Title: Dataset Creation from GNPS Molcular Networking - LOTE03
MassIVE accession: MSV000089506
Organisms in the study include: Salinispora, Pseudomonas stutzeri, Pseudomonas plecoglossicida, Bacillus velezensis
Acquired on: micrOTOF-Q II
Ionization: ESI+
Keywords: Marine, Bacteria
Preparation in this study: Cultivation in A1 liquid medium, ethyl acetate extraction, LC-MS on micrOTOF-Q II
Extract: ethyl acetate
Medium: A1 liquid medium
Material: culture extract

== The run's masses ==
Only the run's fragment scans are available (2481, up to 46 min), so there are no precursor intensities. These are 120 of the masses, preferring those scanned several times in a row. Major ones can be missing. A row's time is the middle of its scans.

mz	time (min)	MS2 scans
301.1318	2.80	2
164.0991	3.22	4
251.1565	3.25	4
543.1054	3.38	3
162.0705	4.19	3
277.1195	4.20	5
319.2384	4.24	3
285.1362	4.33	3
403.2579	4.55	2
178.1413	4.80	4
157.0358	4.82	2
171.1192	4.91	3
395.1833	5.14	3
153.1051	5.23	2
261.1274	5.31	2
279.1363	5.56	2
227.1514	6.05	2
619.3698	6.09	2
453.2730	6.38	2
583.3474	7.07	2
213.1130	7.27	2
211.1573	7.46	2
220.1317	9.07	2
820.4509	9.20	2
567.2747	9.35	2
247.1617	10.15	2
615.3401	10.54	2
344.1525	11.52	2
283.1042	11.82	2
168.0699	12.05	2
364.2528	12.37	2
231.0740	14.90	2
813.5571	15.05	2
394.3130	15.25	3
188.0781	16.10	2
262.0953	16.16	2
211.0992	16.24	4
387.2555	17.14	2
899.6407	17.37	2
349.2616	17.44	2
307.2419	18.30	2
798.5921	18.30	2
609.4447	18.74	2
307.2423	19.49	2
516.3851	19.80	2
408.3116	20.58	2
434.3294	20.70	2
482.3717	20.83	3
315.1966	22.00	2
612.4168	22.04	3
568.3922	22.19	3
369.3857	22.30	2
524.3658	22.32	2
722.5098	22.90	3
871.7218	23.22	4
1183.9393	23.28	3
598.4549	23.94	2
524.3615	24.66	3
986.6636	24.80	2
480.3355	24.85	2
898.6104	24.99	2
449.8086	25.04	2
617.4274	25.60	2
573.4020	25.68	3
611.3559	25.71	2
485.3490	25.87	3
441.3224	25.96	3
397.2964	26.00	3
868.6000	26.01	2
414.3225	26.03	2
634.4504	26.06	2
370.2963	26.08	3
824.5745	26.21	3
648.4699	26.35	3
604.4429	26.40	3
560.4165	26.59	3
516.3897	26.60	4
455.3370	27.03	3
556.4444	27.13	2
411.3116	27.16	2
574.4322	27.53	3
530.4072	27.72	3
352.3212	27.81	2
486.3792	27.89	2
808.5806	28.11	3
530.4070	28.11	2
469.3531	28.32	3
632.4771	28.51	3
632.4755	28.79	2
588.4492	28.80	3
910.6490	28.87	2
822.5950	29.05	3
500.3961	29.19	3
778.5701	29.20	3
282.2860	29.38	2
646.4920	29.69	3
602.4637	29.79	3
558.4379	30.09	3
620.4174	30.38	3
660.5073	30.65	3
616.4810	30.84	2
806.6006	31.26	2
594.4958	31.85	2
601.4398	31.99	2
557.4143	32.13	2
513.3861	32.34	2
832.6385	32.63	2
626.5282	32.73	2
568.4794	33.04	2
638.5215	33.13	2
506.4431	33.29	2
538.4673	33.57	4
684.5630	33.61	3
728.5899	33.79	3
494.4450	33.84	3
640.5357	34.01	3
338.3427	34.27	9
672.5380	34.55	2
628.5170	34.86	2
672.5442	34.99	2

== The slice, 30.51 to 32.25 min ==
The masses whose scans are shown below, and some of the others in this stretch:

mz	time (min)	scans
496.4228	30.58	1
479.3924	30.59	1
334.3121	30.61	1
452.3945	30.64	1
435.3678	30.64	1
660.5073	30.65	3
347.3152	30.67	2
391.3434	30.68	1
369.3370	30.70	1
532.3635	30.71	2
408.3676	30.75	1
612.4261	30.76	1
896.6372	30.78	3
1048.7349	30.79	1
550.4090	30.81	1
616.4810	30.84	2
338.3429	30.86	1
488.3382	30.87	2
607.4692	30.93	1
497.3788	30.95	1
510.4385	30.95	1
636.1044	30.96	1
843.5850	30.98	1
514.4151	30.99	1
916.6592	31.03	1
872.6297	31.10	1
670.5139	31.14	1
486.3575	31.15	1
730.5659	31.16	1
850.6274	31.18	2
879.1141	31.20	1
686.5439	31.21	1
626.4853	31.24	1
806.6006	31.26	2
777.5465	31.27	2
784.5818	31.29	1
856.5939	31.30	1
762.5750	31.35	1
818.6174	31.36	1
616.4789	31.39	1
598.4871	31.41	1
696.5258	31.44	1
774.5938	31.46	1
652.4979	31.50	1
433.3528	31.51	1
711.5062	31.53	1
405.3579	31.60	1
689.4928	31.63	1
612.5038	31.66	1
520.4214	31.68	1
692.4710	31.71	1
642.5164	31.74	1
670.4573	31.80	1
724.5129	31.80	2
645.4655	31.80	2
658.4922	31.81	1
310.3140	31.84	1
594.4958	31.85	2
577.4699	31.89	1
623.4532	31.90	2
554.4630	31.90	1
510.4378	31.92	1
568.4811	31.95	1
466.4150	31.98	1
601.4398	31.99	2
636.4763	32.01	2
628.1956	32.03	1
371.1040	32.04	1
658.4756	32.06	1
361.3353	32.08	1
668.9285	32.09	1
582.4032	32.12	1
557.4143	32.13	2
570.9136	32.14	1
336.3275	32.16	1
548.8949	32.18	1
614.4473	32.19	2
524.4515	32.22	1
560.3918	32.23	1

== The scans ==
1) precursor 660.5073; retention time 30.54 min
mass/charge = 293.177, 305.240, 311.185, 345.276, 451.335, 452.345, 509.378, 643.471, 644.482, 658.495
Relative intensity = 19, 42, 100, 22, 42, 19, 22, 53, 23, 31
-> Tentative composition C36H70NO9+.

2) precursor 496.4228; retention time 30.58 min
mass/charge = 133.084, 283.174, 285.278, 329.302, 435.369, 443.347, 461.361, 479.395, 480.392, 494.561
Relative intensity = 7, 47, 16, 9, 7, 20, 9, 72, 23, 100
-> Tentative composition C26H58NO7+. (p = 0.75). Likely class: Organooxygen compounds.
Fragment ions: 283.174 = C12H27O7+; 435.369 = C24H51O6+; 479.395 = C26H55O7+; 480.392 = C25H54NO7+

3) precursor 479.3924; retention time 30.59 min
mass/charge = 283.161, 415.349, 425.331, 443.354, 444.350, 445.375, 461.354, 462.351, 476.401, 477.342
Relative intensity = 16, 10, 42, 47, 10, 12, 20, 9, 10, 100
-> Tentative composition C26H55O7+. Another ion of the same compound would help confirm this. Much of the strong signal is not assigned to this ion.

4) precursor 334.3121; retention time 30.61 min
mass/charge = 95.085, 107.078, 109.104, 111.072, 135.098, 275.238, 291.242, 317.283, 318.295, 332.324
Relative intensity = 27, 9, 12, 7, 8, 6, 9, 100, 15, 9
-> Tentative composition C22H40NO+. (p = 0.81).
Fragment ions: 95.085 = C7H11+; 275.238 = C19H31O+; 317.283 = C22H37O+

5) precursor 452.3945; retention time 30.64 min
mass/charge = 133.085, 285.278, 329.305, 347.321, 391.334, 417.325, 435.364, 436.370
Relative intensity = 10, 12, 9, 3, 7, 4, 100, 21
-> C24H54NO6+; most likely C24H50O6 as [M+NH4]+. No structure assigned. This scan alone may not settle the call. (p = 0.74).
Chance of each structure for C24H50O6 [M+NH4]+: CCCCCCCCCCCCCCOCCOCCOCCOCCOCCO: 35%; not listed: 65%
Fragment ions: 435.364 = C24H51O6+

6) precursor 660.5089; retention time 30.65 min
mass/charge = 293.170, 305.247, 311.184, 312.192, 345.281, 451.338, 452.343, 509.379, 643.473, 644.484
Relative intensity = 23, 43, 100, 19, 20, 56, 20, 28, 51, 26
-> Tentative composition C36H70NO9+. (p = 0.59).
Fragment ions: 305.247 = C20H33O2+; 311.184 = C17H27O5+; 345.281 = C23H37O2+; 643.473 = C36H67O9+

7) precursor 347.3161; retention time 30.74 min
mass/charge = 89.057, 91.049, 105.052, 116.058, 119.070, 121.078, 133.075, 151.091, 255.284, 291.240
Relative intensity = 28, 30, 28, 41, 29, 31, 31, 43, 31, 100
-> Fragments with one fitting formula: 119.070 C5H11O3+. No confident formula. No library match.

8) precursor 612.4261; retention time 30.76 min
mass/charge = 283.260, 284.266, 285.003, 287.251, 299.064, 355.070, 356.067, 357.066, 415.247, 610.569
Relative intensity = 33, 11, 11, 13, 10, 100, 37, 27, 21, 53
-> Likely siloxane background ion. This scan alone may not settle the call. (p = 0.93)

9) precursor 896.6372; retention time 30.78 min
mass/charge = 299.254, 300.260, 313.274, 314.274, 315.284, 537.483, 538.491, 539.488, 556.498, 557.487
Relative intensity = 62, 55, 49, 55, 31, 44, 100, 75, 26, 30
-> Level 4: C46H90NO15+.
Fragment ions: 313.274 = C19H37O3+; 537.483 = C34H65O4+; 556.498 = C33H66NO5+

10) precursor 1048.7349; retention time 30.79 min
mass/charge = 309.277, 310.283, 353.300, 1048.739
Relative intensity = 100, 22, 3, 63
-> Tentative composition C52H106NO19+. (p = 0.50).
Chance of each structure for C52H102O19 [M+NH4]+: CCCCCCCCC=CCCCCCCCC(=O)OCCOCCOCCOCCOCCOCCOCCOCCOCCOCCOCCOCCOCCOCCOCCOCCOCCO (in silico): 20%; not listed: 80%
Fragment ions: 309.277 = C20H37O2+; 1048.739 = C52H106NO19+ (precursor)

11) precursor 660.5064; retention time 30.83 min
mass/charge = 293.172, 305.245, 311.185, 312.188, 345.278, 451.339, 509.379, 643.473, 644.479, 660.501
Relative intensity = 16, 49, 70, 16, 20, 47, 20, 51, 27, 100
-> Tentative composition C36H70NO9+. (p = 0.59).
Fragment ions: 293.172 = C17H25O4+; 305.245 = C20H33O2+; 311.185 = C17H27O5+; 345.278 = C23H37O2+; 643.473 = C36H67O9+; 644.479 = C35H66NO9+

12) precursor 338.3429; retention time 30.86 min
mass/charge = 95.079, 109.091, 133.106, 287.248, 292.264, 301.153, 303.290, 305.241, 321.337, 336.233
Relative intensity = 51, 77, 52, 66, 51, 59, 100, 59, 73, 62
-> Tentative composition C22H44NO+. This scan alone may not settle the call. Much of the strong signal is not assigned to this ion.

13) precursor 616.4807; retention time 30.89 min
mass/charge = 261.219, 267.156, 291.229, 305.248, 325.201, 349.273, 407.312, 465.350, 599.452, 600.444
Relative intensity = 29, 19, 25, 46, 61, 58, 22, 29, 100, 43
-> Neutral losses: NH3 to 599.452. No confident formula. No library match.

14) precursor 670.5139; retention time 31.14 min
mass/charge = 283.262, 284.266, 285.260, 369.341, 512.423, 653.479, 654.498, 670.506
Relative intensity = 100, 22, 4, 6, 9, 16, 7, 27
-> Tentatively CCCCCCCCCCCCCCCC(=O)OCCOCCOCCOCCOCCOCCOCCOCCOCCO or a related isomer (C34H68O11, [M+NH4]+). (p = 0.68). Likely class: Fatty Acyls.
Fragment ions: 283.262 = C18H35O2+; 653.479 = C34H69O11+; 670.506 = C34H72NO11+ (precursor)

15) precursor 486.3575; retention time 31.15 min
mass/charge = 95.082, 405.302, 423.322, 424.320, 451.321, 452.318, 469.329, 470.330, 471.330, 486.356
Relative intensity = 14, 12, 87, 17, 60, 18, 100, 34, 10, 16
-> Neutral losses: NH3 to 469.329, H2O + NH3 to 451.321. No confident formula. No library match.

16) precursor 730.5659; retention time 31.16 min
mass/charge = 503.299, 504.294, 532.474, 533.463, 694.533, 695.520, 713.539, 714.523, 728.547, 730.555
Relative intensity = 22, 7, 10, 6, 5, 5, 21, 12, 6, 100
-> Neutral losses: NH3 to 713.539. Ranked ion formulas (unconfirmed): C44H76NO7+, score 0.35; C39H76N3O9+, score 0.08. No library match.

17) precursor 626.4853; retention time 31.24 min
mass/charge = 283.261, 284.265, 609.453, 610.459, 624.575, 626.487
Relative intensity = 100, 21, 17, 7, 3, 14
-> [M+NH4]+ of C32H64O10; probably CCCCCCCCCCCCCCCC(=O)OCCOCCOCCOCCOCCOCCOCCOCCO or a near isomer. (p = 0.73).
Fragment ions: 283.261 = C18H35O2+; 609.453 = C32H65O10+; 626.487 = C32H68NO10+ (precursor)

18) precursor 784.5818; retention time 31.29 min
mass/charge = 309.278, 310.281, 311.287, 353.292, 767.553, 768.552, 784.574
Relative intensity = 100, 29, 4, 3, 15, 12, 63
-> C40H82NO13+; most likely C40H78O13 as [M+NH4]+. No structure assigned. (p = 0.81).
Chance of each structure for C40H78O13 [M+NH4]+: CCCCCCCCC=CCCCCCCCC(=O)OCCOCCOCCOCCOCCOCCOCCOCCOCCOCCOCCO (in silico): 20%; not listed: 80%
Fragment ions: 309.278 = C20H37O2+; 767.553 = C40H79O13+; 768.552 = C39H78NO13+; 784.574 = C40H82NO13+ (precursor)

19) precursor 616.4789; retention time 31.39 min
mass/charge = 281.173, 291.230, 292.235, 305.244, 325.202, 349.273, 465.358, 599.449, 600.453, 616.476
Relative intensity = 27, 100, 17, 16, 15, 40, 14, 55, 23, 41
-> Neutral losses: NH3 to 599.449. No confident formula. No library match.

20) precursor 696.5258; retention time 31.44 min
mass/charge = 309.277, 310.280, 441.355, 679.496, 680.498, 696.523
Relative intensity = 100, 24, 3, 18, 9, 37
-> Tentatively CCCCCCCCC=CCCCCCCCC(=O)OCCOCCOCCOCCOCCOCCOCCOCCOCCO or a related isomer (C36H70O11, [M+NH4]+). (p = 0.57). Likely class: Fatty Acyls.
Fragment ions: 309.277 = C20H37O2+; 679.496 = C36H71O11+; 680.498 = C35H70NO11+; 696.523 = C36H74NO11+ (precursor)

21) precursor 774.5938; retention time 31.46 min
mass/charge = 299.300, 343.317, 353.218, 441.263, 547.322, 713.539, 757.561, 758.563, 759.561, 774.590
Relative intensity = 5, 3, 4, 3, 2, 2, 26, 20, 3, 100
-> Neutral losses: NH3 to 757.561. No confident formula. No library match.

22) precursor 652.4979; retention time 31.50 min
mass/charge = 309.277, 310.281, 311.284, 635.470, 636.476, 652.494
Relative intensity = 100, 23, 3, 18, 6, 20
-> Tentatively CCCCCCCCC=CCCCCCCCC(=O)OCCOCCOCCOCCOCCOCCOCCOCCO or a related isomer (C34H66O10, [M+NH4]+). (p = 0.61).
Fragment ions: 309.277 = C20H37O2+; 635.470 = C34H67O10+; 652.494 = C34H70NO10+ (precursor)

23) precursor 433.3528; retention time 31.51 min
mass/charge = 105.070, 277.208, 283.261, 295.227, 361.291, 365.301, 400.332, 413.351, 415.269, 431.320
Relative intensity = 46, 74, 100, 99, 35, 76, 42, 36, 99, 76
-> No confident formula. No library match.

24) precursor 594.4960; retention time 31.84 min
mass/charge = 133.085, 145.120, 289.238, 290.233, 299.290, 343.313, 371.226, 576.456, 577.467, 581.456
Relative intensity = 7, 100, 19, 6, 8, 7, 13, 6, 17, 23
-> Tentative composition C32H68NO8+. Much of the strong signal is not assigned to this ion.

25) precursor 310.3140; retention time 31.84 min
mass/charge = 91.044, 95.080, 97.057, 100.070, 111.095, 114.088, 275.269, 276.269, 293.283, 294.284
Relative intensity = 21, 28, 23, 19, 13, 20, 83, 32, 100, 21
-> Tentative composition C20H40NO+.

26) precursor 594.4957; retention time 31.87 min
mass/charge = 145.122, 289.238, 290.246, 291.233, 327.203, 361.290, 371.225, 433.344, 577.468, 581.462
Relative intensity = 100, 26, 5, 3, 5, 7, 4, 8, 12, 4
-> C32H68NO8+; most likely C32H64O8 as [M+NH4]+. No structure assigned. (p = 0.88). Likely class: Organooxygen compounds.
Chance of each structure for C32H64O8 [M+NH4]+: 1,6,11,16,21,26,31,36-octaoxacyclotetracontane, C1CCOCCCCOCCCCOCCCCOCCCCOCCCCOCCCCOCCCCOC1: 38%; not listed: 62%
Fragment ions: 145.122 = C8H17O2+; 289.238 = C16H33O4+; 290.246 = C19H32NO+; 327.203 = C14H31O8+; 577.468 = C32H65O8+

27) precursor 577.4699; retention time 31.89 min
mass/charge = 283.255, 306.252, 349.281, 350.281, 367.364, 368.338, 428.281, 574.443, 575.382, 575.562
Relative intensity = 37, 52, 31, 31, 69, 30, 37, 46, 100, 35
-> Comes out with scan 26, and together they fit one molecule, C32H64O8, as [M+NH4]+ there and [M+H]+ here. That would make the ion C32H65O8+.

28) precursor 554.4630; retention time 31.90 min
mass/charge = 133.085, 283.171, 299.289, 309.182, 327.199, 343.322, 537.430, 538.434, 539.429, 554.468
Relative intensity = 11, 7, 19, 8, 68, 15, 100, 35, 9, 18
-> Tentative composition C29H64NO8+. This scan alone may not settle the call.

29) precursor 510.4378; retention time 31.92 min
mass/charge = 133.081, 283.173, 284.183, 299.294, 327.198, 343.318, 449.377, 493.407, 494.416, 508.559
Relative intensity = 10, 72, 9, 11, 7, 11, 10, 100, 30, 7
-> C27H60NO7+; most likely C27H56O7 as [M+NH4]+. No structure assigned. This scan alone may not settle the call. (p = 0.73).
Fragment ions: 283.173 = C12H27O7+; 493.407 = C27H57O7+

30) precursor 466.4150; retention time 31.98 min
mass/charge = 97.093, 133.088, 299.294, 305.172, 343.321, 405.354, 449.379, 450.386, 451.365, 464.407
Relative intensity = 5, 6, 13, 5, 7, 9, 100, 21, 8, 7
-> Tentative composition C25H56NO6+. This scan alone may not settle the call. Much of the strong signal is not assigned to this ion.

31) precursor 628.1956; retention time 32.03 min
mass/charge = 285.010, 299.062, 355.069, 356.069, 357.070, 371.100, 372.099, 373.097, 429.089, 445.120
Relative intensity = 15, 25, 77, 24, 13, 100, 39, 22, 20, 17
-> Likely siloxane background ion. (p = 0.95)

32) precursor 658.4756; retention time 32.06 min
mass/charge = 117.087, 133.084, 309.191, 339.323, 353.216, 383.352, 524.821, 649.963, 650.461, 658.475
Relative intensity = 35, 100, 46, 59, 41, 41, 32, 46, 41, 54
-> Tentative composition C32H68NO12+. (p = 0.58).
Chance of each structure for C32H64O12 [M+NH4]+: CCCCCCCCCCCC(=O)OCCOCCOCCOCCOCCOCCOCCOCCOCCOCCO: 18%; not listed: 82%
Fragment ions: 133.084 = C6H13O3+; 309.191 = C14H29O7+; 339.323 = C22H43O2+; 353.216 = C16H33O8+; 658.475 = C32H68NO12+ (precursor)

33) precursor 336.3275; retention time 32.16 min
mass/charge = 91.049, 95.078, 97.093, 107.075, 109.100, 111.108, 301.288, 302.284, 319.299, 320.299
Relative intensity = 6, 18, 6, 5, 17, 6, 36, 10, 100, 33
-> Tentative composition C22H42NO+. (p = 0.74).
Fragment ions: 109.100 = C8H13+; 301.288 = C22H37+; 302.284 = C21H36N+; 319.299 = C22H39O+

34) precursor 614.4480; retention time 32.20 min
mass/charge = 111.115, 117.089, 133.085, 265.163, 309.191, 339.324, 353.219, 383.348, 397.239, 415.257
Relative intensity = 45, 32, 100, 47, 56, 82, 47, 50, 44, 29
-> Tentative composition C30H64NO11+.

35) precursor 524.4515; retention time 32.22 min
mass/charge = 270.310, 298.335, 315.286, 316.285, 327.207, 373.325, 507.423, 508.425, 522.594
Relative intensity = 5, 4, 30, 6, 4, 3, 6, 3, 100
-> Tentative composition C28H62NO7+. Much of the strong signal is not assigned to this ion.

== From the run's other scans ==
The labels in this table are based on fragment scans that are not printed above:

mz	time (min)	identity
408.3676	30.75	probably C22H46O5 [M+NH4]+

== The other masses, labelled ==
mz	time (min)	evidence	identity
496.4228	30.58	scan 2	tentatively C26H58NO7+
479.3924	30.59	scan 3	tentatively C26H55O7+ (the spectrum may be mixed)
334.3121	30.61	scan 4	tentatively C22H40NO+
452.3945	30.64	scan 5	probably C24H50O6 [M+NH4]+
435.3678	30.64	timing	probably [M+H]+ of the molecule that gives 452.3945 (C24H50O6)
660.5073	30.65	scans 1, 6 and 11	tentatively C36H70NO9+
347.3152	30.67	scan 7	unassigned
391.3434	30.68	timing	probably [M+H]+ of the molecule that gives 408.3676 (C22H46O5)
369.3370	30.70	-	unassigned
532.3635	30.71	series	likely a PEG-type polymer or detergent, in a series 44.026 Da apart in neutral mass
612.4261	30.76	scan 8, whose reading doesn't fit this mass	unassigned
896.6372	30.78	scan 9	C46H90NO15+
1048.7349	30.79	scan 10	tentatively C52H106NO19+
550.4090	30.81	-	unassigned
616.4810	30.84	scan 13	unassigned
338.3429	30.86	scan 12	tentatively C22H44NO+ (the spectrum may be mixed)
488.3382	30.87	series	likely a PEG-type polymer or detergent, in a series 44.026 Da apart in neutral mass
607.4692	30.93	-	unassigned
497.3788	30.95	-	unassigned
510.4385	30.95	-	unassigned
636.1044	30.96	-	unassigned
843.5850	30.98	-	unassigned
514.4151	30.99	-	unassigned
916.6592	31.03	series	likely a PEG-type polymer or detergent, in a series 44.026 Da apart in neutral mass
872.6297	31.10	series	likely a PEG-type polymer or detergent, in a series 44.026 Da apart in neutral mass
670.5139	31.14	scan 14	tentatively CCCCCCCCCCCCCCCC(=O)OCCOCCOCCOCCOCCOCCOCCOCCOCCO or an isomer, C34H68O11 [M+NH4]+, usually a lab contaminant
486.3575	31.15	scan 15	unassigned
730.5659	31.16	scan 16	unassigned
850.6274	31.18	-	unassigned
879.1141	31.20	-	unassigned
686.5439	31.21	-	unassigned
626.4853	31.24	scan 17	likely CCCCCCCCCCCCCCCC(=O)OCCOCCOCCOCCOCCOCCOCCOCCO or an isomer, C32H64O10 [M+NH4]+, usually a lab contaminant
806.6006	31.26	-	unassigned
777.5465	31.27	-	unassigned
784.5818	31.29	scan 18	probably C40H78O13 [M+NH4]+, in a PEG-type series, so probably a contaminant
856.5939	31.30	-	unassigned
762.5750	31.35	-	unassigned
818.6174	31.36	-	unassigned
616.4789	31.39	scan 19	unassigned
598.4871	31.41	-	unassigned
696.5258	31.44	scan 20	tentatively CCCCCCCCC=CCCCCCCCC(=O)OCCOCCOCCOCCOCCOCCOCCOCCOCCO or an isomer, C36H70O11 [M+NH4]+, usually a lab contaminant
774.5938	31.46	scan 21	unassigned
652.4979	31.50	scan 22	tentatively CCCCCCCCC=CCCCCCCCC(=O)OCCOCCOCCOCCOCCOCCOCCOCCO or an isomer, C34H66O10 [M+NH4]+, usually a lab contaminant
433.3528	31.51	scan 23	unassigned
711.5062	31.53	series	likely a PEG-type polymer or detergent, in a series 44.026 Da apart in neutral mass
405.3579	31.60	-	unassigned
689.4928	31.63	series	likely a PEG-type polymer or detergent, in a series 44.026 Da apart in neutral mass
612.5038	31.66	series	likely a PEG-type polymer or detergent, in a series 44.026 Da apart in neutral mass
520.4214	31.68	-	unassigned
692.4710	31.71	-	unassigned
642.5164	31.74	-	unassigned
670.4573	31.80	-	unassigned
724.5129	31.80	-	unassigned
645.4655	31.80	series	likely a PEG-type polymer or detergent, in a series 44.026 Da apart in neutral mass
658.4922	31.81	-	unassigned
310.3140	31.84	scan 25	tentatively C20H40NO+
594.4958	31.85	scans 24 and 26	probably C32H64O8 [M+NH4]+
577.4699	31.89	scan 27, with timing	probably [M+H]+ of the molecule that gives 594.4958 (C32H64O8)
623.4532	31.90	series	likely a PEG-type polymer or detergent, in a series 44.026 Da apart in neutral mass
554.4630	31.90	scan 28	tentatively C29H64NO8+
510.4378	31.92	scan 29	probably C27H56O7 [M+NH4]+
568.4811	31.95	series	likely a PEG-type polymer or detergent, in a series 44.026 Da apart in neutral mass
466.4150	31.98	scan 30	tentatively C25H56NO6+ (the spectrum may be mixed)
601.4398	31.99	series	likely a PEG-type polymer or detergent, in a series 44.026 Da apart in neutral mass
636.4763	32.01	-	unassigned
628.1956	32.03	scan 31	probably a siloxane background ion
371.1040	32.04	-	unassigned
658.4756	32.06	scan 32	tentatively C32H68NO12+
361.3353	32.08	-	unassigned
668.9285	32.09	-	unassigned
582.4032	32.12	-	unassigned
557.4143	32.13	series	likely a PEG-type polymer or detergent, in a series 44.026 Da apart in neutral mass
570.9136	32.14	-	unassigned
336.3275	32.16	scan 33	tentatively C22H42NO+
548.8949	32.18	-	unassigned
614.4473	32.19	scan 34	tentatively C30H64NO11+
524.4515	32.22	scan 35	tentatively C28H62NO7+ (the spectrum may be mixed), in a PEG-type series, so probably a contaminant
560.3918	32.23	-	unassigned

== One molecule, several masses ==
- At 30.64 min, 2 masses probably come from one molecule, C24H50O6: 452.3945 [M+NH4]+ and 435.3678 [M+H]+.
- At 30.75 min, 2 masses probably come from one molecule, C22H46O5: 408.3676 [M+NH4]+ and 391.3434 [M+H]+.
- At 31.85 min, 2 masses probably come from one molecule, C32H64O8: 594.4958 [M+NH4]+ and 577.4699 [M+H]+.